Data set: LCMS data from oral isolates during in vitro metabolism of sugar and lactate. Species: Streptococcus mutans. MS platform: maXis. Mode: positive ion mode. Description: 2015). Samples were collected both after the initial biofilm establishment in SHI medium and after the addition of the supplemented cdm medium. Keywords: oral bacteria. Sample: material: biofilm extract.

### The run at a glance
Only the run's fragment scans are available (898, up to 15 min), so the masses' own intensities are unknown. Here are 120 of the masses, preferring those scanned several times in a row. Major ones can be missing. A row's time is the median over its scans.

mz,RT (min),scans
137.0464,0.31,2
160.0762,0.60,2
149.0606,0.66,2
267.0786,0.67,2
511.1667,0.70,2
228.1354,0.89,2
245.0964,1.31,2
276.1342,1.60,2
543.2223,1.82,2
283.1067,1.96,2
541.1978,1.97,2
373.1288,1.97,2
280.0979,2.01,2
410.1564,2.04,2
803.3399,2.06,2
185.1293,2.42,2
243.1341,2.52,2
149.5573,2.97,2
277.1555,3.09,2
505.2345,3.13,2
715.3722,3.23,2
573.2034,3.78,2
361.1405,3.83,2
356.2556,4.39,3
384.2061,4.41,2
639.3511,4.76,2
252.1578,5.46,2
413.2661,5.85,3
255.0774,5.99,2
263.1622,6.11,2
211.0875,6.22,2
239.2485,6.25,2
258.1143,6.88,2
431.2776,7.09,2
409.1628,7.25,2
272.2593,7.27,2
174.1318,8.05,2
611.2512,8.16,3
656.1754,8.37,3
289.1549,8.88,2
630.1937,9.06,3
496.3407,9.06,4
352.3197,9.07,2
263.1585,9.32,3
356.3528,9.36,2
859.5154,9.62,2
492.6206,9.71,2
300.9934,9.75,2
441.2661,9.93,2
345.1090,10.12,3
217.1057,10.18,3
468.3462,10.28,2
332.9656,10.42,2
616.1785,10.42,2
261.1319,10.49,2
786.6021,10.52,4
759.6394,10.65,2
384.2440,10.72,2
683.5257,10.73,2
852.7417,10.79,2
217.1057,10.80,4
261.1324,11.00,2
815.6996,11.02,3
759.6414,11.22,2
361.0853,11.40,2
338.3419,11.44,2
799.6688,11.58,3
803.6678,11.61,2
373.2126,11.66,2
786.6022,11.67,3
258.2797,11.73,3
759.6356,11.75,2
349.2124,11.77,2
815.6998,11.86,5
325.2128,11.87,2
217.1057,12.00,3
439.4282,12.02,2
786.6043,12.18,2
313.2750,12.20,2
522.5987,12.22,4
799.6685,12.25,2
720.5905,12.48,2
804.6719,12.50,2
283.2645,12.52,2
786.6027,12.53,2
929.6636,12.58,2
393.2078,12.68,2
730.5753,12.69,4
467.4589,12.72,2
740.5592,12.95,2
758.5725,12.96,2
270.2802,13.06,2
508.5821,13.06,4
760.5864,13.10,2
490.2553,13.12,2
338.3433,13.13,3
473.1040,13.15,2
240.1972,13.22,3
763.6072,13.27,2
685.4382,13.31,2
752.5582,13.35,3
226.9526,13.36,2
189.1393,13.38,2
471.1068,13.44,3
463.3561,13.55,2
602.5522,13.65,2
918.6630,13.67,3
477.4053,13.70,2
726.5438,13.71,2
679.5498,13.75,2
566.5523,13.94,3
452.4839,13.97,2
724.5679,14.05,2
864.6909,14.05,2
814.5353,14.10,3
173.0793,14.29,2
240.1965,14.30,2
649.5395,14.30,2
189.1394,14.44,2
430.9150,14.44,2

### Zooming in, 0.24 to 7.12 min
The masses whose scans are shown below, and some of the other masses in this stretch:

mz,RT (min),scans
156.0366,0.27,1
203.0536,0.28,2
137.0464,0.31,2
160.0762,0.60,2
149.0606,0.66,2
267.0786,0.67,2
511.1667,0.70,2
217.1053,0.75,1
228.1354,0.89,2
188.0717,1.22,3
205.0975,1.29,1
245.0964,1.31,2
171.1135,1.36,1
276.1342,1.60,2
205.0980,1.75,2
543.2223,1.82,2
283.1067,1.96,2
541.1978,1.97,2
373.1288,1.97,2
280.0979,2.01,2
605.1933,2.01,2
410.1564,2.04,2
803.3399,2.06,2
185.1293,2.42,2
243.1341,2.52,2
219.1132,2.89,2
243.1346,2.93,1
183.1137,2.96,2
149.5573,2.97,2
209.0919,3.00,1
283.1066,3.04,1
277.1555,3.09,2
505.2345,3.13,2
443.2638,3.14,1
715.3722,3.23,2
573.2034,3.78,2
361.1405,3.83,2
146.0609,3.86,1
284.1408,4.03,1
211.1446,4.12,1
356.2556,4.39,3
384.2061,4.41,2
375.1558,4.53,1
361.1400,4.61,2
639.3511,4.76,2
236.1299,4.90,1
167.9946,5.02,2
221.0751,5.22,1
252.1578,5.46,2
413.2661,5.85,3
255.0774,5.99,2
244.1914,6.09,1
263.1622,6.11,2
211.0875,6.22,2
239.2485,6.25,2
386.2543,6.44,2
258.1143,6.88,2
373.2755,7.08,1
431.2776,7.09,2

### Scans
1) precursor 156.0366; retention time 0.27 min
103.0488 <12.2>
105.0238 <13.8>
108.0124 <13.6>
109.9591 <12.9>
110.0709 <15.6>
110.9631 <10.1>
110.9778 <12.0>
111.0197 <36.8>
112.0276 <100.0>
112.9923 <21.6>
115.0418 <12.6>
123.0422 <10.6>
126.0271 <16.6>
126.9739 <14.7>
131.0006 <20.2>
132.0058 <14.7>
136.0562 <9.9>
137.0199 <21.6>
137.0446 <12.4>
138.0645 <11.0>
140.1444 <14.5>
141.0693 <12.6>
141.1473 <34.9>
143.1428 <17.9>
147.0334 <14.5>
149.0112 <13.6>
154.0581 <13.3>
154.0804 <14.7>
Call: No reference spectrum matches. No confident formula. Precursor loses C2H7N to 110.9778.

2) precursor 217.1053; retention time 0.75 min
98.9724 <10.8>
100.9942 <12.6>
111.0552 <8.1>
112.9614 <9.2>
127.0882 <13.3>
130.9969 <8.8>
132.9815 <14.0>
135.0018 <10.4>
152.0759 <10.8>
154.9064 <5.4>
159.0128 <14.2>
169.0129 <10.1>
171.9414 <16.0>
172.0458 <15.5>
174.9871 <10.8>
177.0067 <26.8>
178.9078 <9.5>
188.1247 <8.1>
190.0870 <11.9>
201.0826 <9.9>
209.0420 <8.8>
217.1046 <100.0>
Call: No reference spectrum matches. No confident formula. Precursor loses C2H7N to 172.0458. Fragments with one fitting formula: 127.0882 C6H11N2O+.

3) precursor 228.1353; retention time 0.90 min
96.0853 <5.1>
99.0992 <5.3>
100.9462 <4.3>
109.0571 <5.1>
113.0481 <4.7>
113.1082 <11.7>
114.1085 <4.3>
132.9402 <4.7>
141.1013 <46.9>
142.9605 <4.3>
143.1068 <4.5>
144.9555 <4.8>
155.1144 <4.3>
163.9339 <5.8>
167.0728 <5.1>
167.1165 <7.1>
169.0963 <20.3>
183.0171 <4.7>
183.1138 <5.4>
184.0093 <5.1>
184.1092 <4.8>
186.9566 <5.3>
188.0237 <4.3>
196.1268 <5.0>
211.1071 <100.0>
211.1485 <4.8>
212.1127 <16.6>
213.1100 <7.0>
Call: Ion formula probably C10H18N3O3+. Confidence 0.57.
Possible structures for C10H17N3O3 [M+H]+ (probability): CC(C)CC1NC(=O)C(CC(N)=O)NC1=O (0.18) | Cordycedipeptide A, CCC(C)C1NC(=O)C(CC(N)=O)NC1=O (0.09) | other (0.73)
Annotated peaks: 211.1071 C10H15N2O3+ (loss of NH3) | 183.1138 C9H15N2O2+ (loss of CH3NO) | 169.0963 C8H13N2O2+ (loss of C2H5NO) | 167.1165 C9H15N2O+ (loss of CH3NO2) | 141.1013 C7H13N2O+ (loss of C3H5NO2) | 113.1082 C6H13N2+

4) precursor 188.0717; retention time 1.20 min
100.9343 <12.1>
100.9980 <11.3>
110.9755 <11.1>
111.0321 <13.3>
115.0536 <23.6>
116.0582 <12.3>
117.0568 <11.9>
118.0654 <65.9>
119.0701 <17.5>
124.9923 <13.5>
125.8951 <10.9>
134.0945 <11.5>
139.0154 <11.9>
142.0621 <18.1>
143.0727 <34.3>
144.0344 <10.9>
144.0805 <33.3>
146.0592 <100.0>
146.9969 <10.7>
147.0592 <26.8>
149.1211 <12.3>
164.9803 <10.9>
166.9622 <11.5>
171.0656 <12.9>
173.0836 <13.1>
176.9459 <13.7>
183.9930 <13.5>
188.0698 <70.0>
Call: The ion is C11H10NO2+. Confidence 1.00.
Annotated peaks: 188.0698 C11H10NO2+ precursor | 146.0592 C9H8NO+ (loss of C2H2O) | 144.0805 C10H10N+ (loss of CO2) | 118.0654 C8H8N+ (loss of C3H2O2) | 115.0536 C9H7+ (loss of C2H3NO2)

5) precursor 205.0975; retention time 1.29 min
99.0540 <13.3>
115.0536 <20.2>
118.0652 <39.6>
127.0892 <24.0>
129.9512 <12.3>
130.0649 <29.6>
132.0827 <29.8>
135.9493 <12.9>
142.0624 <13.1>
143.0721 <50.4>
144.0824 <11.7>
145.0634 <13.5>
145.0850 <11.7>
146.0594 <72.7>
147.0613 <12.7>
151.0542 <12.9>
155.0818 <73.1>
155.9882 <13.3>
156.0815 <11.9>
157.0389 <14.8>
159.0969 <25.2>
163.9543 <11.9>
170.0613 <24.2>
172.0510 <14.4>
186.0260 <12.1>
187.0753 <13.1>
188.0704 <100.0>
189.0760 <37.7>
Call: Likely Tryptophan, NC(Cc1c[nH]c2ccccc12)C(=O)O (C11H12N2O2, [M+H]+). Confidence 0.77.
Possible structures for C11H12N2O2 [M+H]+ (probability): Tryptophan, NC(Cc1c[nH]c2ccccc12)C(=O)O (0.77) | other (0.23)
Annotated peaks: 188.0704 C11H10NO2+ (loss of NH3) | 170.0613 C11H8NO+ (loss of H2O + NH3) | 157.0389 C9H5N2O+ | 155.0818 C7H11N2O2+ (loss of C4H2) | 146.0594 C9H8NO+ (loss of C2H5NO) | 145.0634 C10H9O+ (loss of CH4N2O) | 130.0649 C9H8N+ indolylmethyl (quinolinium) | 118.0652 C8H8N+ (piece *c1c[nH]c2ccccc12) | 115.0536 C9H7+ (loss of C2H6N2O2) | 99.0540 C4H7N2O+

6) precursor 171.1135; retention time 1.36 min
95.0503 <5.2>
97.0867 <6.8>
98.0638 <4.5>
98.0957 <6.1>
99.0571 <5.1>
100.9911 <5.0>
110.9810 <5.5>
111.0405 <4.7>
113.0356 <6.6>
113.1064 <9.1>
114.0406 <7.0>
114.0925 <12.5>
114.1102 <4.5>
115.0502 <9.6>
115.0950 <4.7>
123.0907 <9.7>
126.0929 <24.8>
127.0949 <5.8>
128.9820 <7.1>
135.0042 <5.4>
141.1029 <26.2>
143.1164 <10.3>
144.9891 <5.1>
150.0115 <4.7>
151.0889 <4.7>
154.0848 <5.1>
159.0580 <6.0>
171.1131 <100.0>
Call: Ion C8H15N2O2+, likely [M+H]+ of C8H14N2O2; structure open. Confidence 0.92.
Possible structures for C8H14N2O2 [M+H]+ (probability): Levetiracetam, CCC(C(N)=O)N1CCCC1=O (0.34) | 2-methyl-5-propan-2-yl-2,5-dihydropyrazine-3,6-diol, CC1N=C(O)C(C(C)C)N=C1O (0.24) | other (0.42)
Annotated peaks: 154.0848 C8H12NO2+ (loss of NH3) | 143.1164 C7H15N2O+ (loss of CO) | 141.1029 C7H13N2O+ (loss of CH2O) | 126.0929 C7H12NO+ (loss of CH3NO) | 123.0907 C7H11N2+ (loss of CH4O2) | 115.0502 C4H7N2O2+ (loss of C4H8) | 114.0925 C6H12NO+ (loss of C2H3NO) | 113.1064 C6H13N2+ (loss of C2H2O2) | 113.0356 C4H5N2O2+ (loss of C4H10) | 98.0957 C6H12N+ (loss of C2H3NO2) | 95.0503 C6H7O+ (loss of C2H8N2O)

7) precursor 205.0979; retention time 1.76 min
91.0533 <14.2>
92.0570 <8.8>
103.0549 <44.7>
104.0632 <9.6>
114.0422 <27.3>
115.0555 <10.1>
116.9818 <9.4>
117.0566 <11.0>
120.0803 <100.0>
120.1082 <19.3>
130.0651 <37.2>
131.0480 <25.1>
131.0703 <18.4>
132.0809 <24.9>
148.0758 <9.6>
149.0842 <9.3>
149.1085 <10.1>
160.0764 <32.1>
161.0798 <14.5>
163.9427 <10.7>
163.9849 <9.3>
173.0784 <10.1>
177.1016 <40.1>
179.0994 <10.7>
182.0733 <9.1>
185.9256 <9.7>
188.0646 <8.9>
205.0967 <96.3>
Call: Ion C11H13N2O2+, likely [M+H]+ of C11H12N2O2; structure open. Confidence 0.92.
Possible structures for C11H12N2O2 [M+H]+ (probability): O=C1CNC(=O)C(Cc2ccccc2)N1 (0.26) | 5-benzyl-1,3-diazinane-4,6-dione, O=C1NCNC(=O)C1Cc1ccccc1 (0.04) | other (0.70)
Annotated peaks: 205.0967 C11H13N2O2+ precursor | 177.1016 C10H13N2O+ (loss of CO) | 160.0764 C10H10NO+ (loss of CH3NO) | 149.1085 C9H13N2+ (loss of C2O2) | 148.0758 C9H10NO+ (loss of C2H3NO) | 132.0809 C9H10N+ (loss of C2H3NO2) | 131.0480 C9H7O+ (loss of C2H6N2O) | 130.0651 C9H8N+ (loss of C2H5NO2) | 120.0803 C8H10N+ (loss of C3H3NO2) | 115.0555 C9H7+ (loss of C2H6N2O2) | 103.0549 C8H7+ | 91.0533 C7H7+

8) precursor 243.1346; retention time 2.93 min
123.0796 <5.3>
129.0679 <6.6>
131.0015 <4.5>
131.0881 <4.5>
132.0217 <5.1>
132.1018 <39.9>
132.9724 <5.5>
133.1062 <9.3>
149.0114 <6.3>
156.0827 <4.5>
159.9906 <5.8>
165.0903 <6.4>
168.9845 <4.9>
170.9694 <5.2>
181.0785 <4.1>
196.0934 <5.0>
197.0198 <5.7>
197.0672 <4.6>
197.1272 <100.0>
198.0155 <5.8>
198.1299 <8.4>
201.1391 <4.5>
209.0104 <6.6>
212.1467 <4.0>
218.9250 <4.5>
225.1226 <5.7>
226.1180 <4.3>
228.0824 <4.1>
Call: Ion C11H19N2O4+, likely [M+H]+ of C11H18N2O4; structure open. Confidence 0.93.
Possible structures for C11H18N2O4 [M+H]+ (probability): Pyroglutamylleucine, CC(C)CC(NC(=O)C1CCC(=O)N1)C(=O)O (0.35) | PyroglutamylIsoleucine, CCC(C)C(NC(=O)C1CCC(=O)N1)C(=O)O (0.10) | other (0.55)
Annotated peaks: 225.1226 C11H17N2O3+ (loss of H2O) | 197.1272 C10H17N2O2+ (loss of CH2O2) | 165.0903 C10H13O2+ (loss of CH6N2O2) | 132.1018 C6H14NO2+ | 129.0679 C10H9+ | 123.0796 C8H11O+

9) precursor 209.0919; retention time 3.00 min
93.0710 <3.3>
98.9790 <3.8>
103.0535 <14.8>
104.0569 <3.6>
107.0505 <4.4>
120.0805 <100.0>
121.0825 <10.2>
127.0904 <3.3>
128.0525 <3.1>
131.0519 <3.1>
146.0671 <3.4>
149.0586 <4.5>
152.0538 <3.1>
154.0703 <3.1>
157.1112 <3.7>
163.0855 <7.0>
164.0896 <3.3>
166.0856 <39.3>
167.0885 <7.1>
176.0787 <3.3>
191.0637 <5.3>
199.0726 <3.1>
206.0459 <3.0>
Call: Likely N-carbamoylphenylalanine, NC(=O)NC(Cc1ccccc1)C(=O)O (C10H12N2O3, [M+H]+). Confidence 0.71.
Possible structures for C10H12N2O3 [M+H]+ (probability): N-carbamoylphenylalanine, NC(=O)NC(Cc1ccccc1)C(=O)O (0.71) | other (0.29)
Annotated peaks: 166.0856 C9H12NO2+ (loss of HNCO) | 163.0855 C9H11N2O+ (loss of CH2O2) | 149.0586 C9H9O2+ (piece *C(Cc1ccccc1)C(=O)O) | 120.0805 C8H10N+ phenylalanine immonium | 107.0505 C7H7O+ | 103.0535 C8H7+

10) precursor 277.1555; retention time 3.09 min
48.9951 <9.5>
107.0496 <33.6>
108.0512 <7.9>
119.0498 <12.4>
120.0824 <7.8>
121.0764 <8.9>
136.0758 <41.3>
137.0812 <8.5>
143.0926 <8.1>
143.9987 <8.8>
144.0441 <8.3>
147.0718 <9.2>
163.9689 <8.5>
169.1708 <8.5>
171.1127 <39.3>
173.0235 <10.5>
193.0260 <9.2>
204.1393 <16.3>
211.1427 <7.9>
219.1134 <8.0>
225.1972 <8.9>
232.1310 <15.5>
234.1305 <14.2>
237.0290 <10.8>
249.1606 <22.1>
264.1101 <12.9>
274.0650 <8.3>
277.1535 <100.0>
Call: The ion is C15H21N2O3+. Confidence 0.96.
Possible structures for C15H20N2O3 [M+H]+ (probability): Cyclo(Tyr-Leu), CC(C)CC1NC(=O)C(Cc2ccc(O)cc2)NC1=O (0.09) | CCC(C)C1NC(=O)C(Cc2ccc(O)cc2)NC1=O (0.05) | other (0.86)
Annotated peaks: 277.1535 C15H21N2O3+ precursor | 249.1606 C14H21N2O2+ (loss of CO) | 232.1310 C14H18NO2+ (loss of CH3NO) | 219.1134 C12H15N2O2+ (loss of C3H6O) | 211.1427 C11H19N2O2+ (loss of C4H2O) | 204.1393 C13H18NO+ (loss of C2H3NO2) | 171.1127 C8H15N2O2+ | 144.0441 C9H6NO+ | 136.0758 C8H10NO+ | 121.0764 C7H9N2+ | 120.0824 C8H10N+ | 119.0498 C8H7O+ | 107.0496 C7H7O+

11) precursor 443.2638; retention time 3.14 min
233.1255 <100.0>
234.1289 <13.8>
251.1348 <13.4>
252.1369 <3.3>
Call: The ion is C22H36N4NaO4+. Confidence 0.97.
Annotated peaks: 251.1348 C11H20N2NaO3+

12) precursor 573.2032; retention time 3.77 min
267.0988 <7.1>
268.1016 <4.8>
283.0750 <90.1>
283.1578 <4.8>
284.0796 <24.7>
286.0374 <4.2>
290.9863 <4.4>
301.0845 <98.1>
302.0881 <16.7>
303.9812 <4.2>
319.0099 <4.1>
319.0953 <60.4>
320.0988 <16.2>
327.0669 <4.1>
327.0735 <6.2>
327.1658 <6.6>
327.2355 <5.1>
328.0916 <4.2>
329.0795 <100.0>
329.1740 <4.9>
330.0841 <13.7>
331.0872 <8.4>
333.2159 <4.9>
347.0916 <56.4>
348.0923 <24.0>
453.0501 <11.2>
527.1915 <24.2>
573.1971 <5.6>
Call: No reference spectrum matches. Tentative formulas, best first: C26H39O10P2+ 0.21. Precursor loses CH2O2 to 527.1915.

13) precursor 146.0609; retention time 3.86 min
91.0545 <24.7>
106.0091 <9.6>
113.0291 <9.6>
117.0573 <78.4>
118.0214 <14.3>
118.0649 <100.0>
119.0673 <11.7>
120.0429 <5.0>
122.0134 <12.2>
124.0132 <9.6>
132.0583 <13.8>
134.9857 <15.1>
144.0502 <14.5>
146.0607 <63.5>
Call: The ion is C9H8NO+. Confidence 1.00.
Annotated peaks: 146.0607 C9H8NO+ precursor | 120.0429 C7H6NO+ (loss of C2H2) | 118.0649 C8H8N+ (loss of CO) | 91.0545 C7H7+ (loss of C2HNO)

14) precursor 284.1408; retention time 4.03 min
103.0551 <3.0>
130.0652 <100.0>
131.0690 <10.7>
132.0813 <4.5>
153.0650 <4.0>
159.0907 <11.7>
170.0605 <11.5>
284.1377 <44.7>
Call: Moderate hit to cyclo(L-Trp-L-Pro), O=C1NC(Cc2c[nH]c3ccccc23)C(=O)N2CCCC12; C16H17N3O2 as [M+H]+. The formula is firmer than the structure.
Annotated peaks: 284.1377 C16H18N3O2+ precursor | 170.0605 C11H8NO+ | 159.0907 C10H11N2+ | 153.0650 C7H9N2O2+ | 132.0813 C9H10N+ | 130.0652 C9H8N+

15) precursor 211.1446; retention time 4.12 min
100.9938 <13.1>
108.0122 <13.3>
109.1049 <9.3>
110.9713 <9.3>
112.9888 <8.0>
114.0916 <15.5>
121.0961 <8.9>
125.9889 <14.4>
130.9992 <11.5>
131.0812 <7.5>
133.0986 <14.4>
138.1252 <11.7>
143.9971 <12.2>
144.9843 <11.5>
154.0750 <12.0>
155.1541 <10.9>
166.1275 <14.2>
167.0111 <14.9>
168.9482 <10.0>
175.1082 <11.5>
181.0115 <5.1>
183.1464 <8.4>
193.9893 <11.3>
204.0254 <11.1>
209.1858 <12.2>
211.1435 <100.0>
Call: Ion formula probably C11H19N2O2+. Much of the strong signal is not assigned to this ion.

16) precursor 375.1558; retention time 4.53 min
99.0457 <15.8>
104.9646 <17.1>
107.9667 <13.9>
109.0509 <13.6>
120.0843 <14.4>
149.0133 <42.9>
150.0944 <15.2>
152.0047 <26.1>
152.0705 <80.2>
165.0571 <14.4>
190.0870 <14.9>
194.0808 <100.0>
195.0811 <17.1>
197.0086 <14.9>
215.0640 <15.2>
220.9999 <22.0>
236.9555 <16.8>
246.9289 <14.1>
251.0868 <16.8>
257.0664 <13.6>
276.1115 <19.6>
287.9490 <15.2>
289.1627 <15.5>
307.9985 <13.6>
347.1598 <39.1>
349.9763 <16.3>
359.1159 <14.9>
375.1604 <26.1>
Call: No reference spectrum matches. No confident formula. Precursor loses CO to 347.1598. Fragments with one fitting formula: 99.0457 C5H7O2+.

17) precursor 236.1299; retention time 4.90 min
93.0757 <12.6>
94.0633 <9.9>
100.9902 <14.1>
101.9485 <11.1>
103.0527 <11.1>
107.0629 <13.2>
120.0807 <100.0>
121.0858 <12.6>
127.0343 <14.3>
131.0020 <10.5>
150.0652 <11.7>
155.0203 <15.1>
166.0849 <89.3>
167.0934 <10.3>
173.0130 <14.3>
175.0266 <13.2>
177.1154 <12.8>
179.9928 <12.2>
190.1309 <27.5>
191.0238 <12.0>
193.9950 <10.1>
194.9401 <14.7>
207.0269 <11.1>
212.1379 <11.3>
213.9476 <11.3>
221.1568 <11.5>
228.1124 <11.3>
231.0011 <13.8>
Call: Tentatively Phe-C4:0, CCCC(=O)NC(Cc1ccccc1)C(=O)O or a related isomer (C13H17NO3, [M+H]+). Much of the strong signal is not assigned to this ion.

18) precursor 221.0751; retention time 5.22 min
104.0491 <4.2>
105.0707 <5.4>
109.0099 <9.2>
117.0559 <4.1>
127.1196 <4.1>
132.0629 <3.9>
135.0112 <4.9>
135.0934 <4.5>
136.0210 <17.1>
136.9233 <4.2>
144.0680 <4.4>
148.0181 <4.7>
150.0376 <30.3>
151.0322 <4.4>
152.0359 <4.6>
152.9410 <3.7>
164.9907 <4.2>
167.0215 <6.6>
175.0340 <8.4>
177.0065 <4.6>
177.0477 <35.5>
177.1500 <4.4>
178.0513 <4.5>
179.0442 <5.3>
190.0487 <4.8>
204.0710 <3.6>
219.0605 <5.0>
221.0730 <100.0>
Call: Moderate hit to 2-(4-Morpholinyl)benzothiazole, c1ccc2sc(N3CCOCC3)nc2c1; C11H12N2OS as [M+H]+. The formula is firmer than the structure.
Annotated peaks: 221.0730 C11H13N2OS+ precursor | 177.0477 C9H9N2S+ (loss of C2H4O) | 175.0340 C9H7N2S+ (loss of C2H6O) | 151.0322 C7H7N2S+ (loss of C4H6O) | 150.0376 C8H8NS+ (loss of C3H5NO) | 136.0210 C7H6NS+ (loss of C4H7NO) | 109.0099 C6H5S+

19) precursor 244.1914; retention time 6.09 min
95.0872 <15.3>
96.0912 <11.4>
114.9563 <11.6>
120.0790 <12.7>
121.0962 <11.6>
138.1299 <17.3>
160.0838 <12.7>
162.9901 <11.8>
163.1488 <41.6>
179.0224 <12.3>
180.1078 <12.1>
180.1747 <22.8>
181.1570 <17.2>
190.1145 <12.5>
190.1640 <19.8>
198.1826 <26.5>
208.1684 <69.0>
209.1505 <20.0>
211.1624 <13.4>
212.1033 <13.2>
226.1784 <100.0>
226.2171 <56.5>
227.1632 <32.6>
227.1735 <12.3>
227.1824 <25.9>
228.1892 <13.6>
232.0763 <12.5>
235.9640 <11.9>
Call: The ion is C13H26NO3+. Confidence 0.97.
Annotated peaks: 227.1632 C13H23O3+ (loss of NH3) | 226.1784 C13H24NO2+ (loss of H2O) | 208.1684 C13H22NO+ (loss of 2 H2O) | 198.1826 C12H24NO+ (loss of CH2O2) | 181.1570 C12H21O+ (loss of CH5NO2) | 180.1747 C12H22N+ (loss of CH2O2 + H2O) | 163.1488 C12H19+ | 95.0872 C7H11+

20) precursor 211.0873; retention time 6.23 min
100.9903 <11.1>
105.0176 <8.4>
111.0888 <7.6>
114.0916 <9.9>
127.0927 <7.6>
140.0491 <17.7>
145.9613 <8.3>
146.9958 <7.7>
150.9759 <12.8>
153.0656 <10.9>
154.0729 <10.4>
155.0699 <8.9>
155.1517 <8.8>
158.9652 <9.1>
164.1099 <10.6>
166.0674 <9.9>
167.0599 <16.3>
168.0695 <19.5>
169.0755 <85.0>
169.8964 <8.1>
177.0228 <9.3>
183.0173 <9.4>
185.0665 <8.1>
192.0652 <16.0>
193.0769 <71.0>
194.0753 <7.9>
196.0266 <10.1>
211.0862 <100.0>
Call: Ion C13H11N2O+, likely [M+H]+ of C13H10N2O; structure open. Confidence 0.91.
Possible structures for C13H10N2O [M+H]+ (probability): 1-acetyl beta carboline, CC(=O)c1nccc2c1[nH]c1ccccc12 (0.31) | other (0.69)
Annotated peaks: 211.0862 C13H11N2O+ precursor | 193.0769 C13H9N2+ (loss of H2O) | 169.0755 C11H9N2+ (loss of C2H2O) | 167.0599 C11H7N2+ (loss of C2H4O) | 140.0491 C10H6N+ (loss of C3H5NO)

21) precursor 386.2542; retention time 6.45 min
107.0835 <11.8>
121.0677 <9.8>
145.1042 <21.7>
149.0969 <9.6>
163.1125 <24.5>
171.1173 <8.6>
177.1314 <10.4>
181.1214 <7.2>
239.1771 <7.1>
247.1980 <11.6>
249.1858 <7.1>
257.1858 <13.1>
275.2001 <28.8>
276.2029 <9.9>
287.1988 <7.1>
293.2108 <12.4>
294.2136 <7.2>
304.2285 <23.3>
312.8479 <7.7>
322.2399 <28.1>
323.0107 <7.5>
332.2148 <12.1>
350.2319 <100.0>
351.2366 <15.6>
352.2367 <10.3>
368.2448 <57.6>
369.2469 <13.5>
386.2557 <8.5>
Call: Ion C20H36NO6+, likely [M+H]+ of C20H35NO6; structure open. Confidence 0.91.
Annotated peaks: 386.2557 C20H36NO6+ precursor | 368.2448 C20H34NO5+ (loss of H2O) | 350.2319 C20H32NO4+ (loss of 2 H2O) | 322.2399 C19H32NO3+ (loss of CH2O2 + H2O) | 304.2285 C19H30NO2+ | 293.2108 C18H29O3+ (loss of C2H7NO3) | 287.1988 C19H27O2+ | 275.2001 C18H27O2+ | 249.1858 C16H25O2+ | 239.1771 C18H23+ | 181.1214 C11H17O2+ | 171.1173 C13H15+ | 163.1125 C11H15O+ | 149.0969 C10H13O+ | 107.0835 C8H11+

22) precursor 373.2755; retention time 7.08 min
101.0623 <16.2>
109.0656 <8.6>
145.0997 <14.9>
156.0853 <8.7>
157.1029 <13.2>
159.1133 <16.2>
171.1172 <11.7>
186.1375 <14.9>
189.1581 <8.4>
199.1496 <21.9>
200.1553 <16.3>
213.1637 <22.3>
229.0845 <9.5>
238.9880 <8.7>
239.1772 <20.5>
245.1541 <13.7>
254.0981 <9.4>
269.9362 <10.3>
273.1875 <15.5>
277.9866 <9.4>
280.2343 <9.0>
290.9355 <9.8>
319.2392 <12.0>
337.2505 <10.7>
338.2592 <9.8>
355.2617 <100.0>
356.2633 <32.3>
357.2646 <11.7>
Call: The ion is C24H37O3+. Confidence 0.99.
Annotated peaks: 355.2617 C24H35O2+ (loss of H2O) | 337.2505 C24H33O+ (loss of 2 H2O) | 319.2392 C24H31+ (loss of 3 H2O) | 273.1875 C18H25O2+ | 245.1541 C16H21O2+ | 239.1772 C18H23+ | 213.1637 C16H21+ | 199.1496 C15H19+ | 171.1172 C13H15+ | 145.0997 C11H13+ | 109.0656 C7H9O+

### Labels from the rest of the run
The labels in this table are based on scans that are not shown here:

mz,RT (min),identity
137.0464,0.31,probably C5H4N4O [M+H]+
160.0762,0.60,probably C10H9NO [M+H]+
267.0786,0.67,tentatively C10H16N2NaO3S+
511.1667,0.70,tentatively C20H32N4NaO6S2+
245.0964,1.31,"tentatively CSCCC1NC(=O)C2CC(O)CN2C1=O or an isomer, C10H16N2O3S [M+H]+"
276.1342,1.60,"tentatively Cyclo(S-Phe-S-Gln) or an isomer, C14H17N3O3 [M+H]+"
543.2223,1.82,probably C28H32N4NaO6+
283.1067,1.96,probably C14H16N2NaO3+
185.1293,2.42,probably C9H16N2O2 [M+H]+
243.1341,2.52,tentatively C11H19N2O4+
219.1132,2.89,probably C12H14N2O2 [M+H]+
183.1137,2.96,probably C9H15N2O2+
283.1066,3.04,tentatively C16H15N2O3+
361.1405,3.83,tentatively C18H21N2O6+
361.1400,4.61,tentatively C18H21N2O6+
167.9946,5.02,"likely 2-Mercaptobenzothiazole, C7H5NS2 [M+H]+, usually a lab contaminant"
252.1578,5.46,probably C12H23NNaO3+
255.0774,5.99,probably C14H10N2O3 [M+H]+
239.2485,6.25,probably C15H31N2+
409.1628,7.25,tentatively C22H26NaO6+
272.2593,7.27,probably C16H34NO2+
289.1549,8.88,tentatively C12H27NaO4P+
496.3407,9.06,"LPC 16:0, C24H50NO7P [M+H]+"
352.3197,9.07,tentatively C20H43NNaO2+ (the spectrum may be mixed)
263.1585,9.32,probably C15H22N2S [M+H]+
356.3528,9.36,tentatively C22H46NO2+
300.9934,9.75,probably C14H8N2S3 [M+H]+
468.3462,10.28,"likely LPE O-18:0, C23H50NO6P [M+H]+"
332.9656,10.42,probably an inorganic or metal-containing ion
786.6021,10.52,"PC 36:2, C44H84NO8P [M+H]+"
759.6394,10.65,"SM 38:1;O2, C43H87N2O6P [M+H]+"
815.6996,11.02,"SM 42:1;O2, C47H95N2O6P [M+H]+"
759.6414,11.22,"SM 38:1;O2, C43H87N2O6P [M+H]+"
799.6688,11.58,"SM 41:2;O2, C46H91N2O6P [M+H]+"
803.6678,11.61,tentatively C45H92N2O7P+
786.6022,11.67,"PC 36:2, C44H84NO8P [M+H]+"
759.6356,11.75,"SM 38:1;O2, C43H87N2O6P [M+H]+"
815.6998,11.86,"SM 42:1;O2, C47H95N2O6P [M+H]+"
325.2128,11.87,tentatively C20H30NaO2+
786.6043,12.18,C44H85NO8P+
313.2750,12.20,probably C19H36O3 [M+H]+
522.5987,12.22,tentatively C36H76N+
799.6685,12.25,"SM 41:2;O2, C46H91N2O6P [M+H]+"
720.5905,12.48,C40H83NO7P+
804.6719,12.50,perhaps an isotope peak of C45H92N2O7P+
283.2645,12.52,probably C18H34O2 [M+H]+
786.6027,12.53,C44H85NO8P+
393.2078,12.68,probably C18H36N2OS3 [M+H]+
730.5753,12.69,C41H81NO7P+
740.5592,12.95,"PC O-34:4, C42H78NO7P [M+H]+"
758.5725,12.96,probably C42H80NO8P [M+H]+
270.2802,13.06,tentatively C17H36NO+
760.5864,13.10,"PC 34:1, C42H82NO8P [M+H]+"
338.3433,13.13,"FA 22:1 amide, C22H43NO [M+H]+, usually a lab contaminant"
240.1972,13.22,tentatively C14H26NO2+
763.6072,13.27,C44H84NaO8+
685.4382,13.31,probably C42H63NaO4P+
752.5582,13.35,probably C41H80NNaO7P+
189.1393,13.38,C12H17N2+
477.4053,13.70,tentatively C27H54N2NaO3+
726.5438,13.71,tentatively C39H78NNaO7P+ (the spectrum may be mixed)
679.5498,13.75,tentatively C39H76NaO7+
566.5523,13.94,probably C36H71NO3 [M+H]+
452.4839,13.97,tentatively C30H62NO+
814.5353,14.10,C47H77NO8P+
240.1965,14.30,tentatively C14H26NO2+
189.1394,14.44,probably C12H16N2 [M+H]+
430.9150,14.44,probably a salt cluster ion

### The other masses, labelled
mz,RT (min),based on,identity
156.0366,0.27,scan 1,no label
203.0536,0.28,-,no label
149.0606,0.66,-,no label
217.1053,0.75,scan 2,no label
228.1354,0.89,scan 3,tentatively C10H18N3O3+
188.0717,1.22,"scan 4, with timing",probably [M+H-NH3]+ of the molecule that gives 205.0975 (likely Tryptophan)
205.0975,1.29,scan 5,"likely Tryptophan, C11H12N2O2 [M+H]+"
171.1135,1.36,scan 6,probably C8H14N2O2 [M+H]+
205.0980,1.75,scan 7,probably C11H12N2O2 [M+H]+
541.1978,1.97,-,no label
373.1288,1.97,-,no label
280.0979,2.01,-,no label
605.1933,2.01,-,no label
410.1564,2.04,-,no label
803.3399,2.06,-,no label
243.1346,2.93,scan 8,probably C11H18N2O4 [M+H]+
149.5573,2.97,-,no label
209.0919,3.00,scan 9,"likely N-carbamoylphenylalanine, C10H12N2O3 [M+H]+"
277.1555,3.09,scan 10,C15H21N2O3+
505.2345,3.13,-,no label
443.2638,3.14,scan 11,C22H36N4NaO4+
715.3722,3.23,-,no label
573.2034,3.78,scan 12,no label
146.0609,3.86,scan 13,C9H8NO+
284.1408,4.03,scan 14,"tentatively cyclo(L-Trp-L-Pro) or an isomer, C16H17N3O2 [M+H]+"
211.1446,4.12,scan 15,tentatively C11H19N2O2+ (the spectrum may be mixed)
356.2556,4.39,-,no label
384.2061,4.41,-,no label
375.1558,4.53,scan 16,no label
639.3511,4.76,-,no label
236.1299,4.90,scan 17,"tentatively Phe-C4:0 or an isomer, C13H17NO3 [M+H]+ (the spectrum may be mixed)"
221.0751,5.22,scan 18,"tentatively 2-(4-Morpholinyl)benzothiazole or an isomer, C11H12N2OS [M+H]+, usually a lab contaminant"
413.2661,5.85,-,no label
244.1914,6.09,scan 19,C13H26NO3+
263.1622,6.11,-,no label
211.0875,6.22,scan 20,probably C13H10N2O [M+H]+
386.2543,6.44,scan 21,probably C20H35NO6 [M+H]+
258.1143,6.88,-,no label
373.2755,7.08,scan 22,C24H37O3+
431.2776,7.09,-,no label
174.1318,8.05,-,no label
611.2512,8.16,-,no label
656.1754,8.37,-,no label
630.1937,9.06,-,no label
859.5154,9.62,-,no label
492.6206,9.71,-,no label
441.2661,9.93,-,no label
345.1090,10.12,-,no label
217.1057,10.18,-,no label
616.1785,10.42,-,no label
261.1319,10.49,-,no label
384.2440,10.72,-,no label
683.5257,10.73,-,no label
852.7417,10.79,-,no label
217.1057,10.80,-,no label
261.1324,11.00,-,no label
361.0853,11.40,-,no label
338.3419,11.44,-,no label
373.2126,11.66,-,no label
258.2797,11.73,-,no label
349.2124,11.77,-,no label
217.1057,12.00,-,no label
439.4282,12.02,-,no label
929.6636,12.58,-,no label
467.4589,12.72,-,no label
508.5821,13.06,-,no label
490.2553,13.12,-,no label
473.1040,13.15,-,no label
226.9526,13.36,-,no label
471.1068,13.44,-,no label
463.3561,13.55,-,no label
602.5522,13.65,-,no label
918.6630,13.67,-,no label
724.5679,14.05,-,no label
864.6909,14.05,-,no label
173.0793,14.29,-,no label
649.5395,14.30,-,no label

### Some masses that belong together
- At 1.29 min, 2 masses probably come from one molecule, likely Tryptophan (C11H12N2O2): 205.0975 [M+H]+ and 188.0717 [M+H-NH3]+.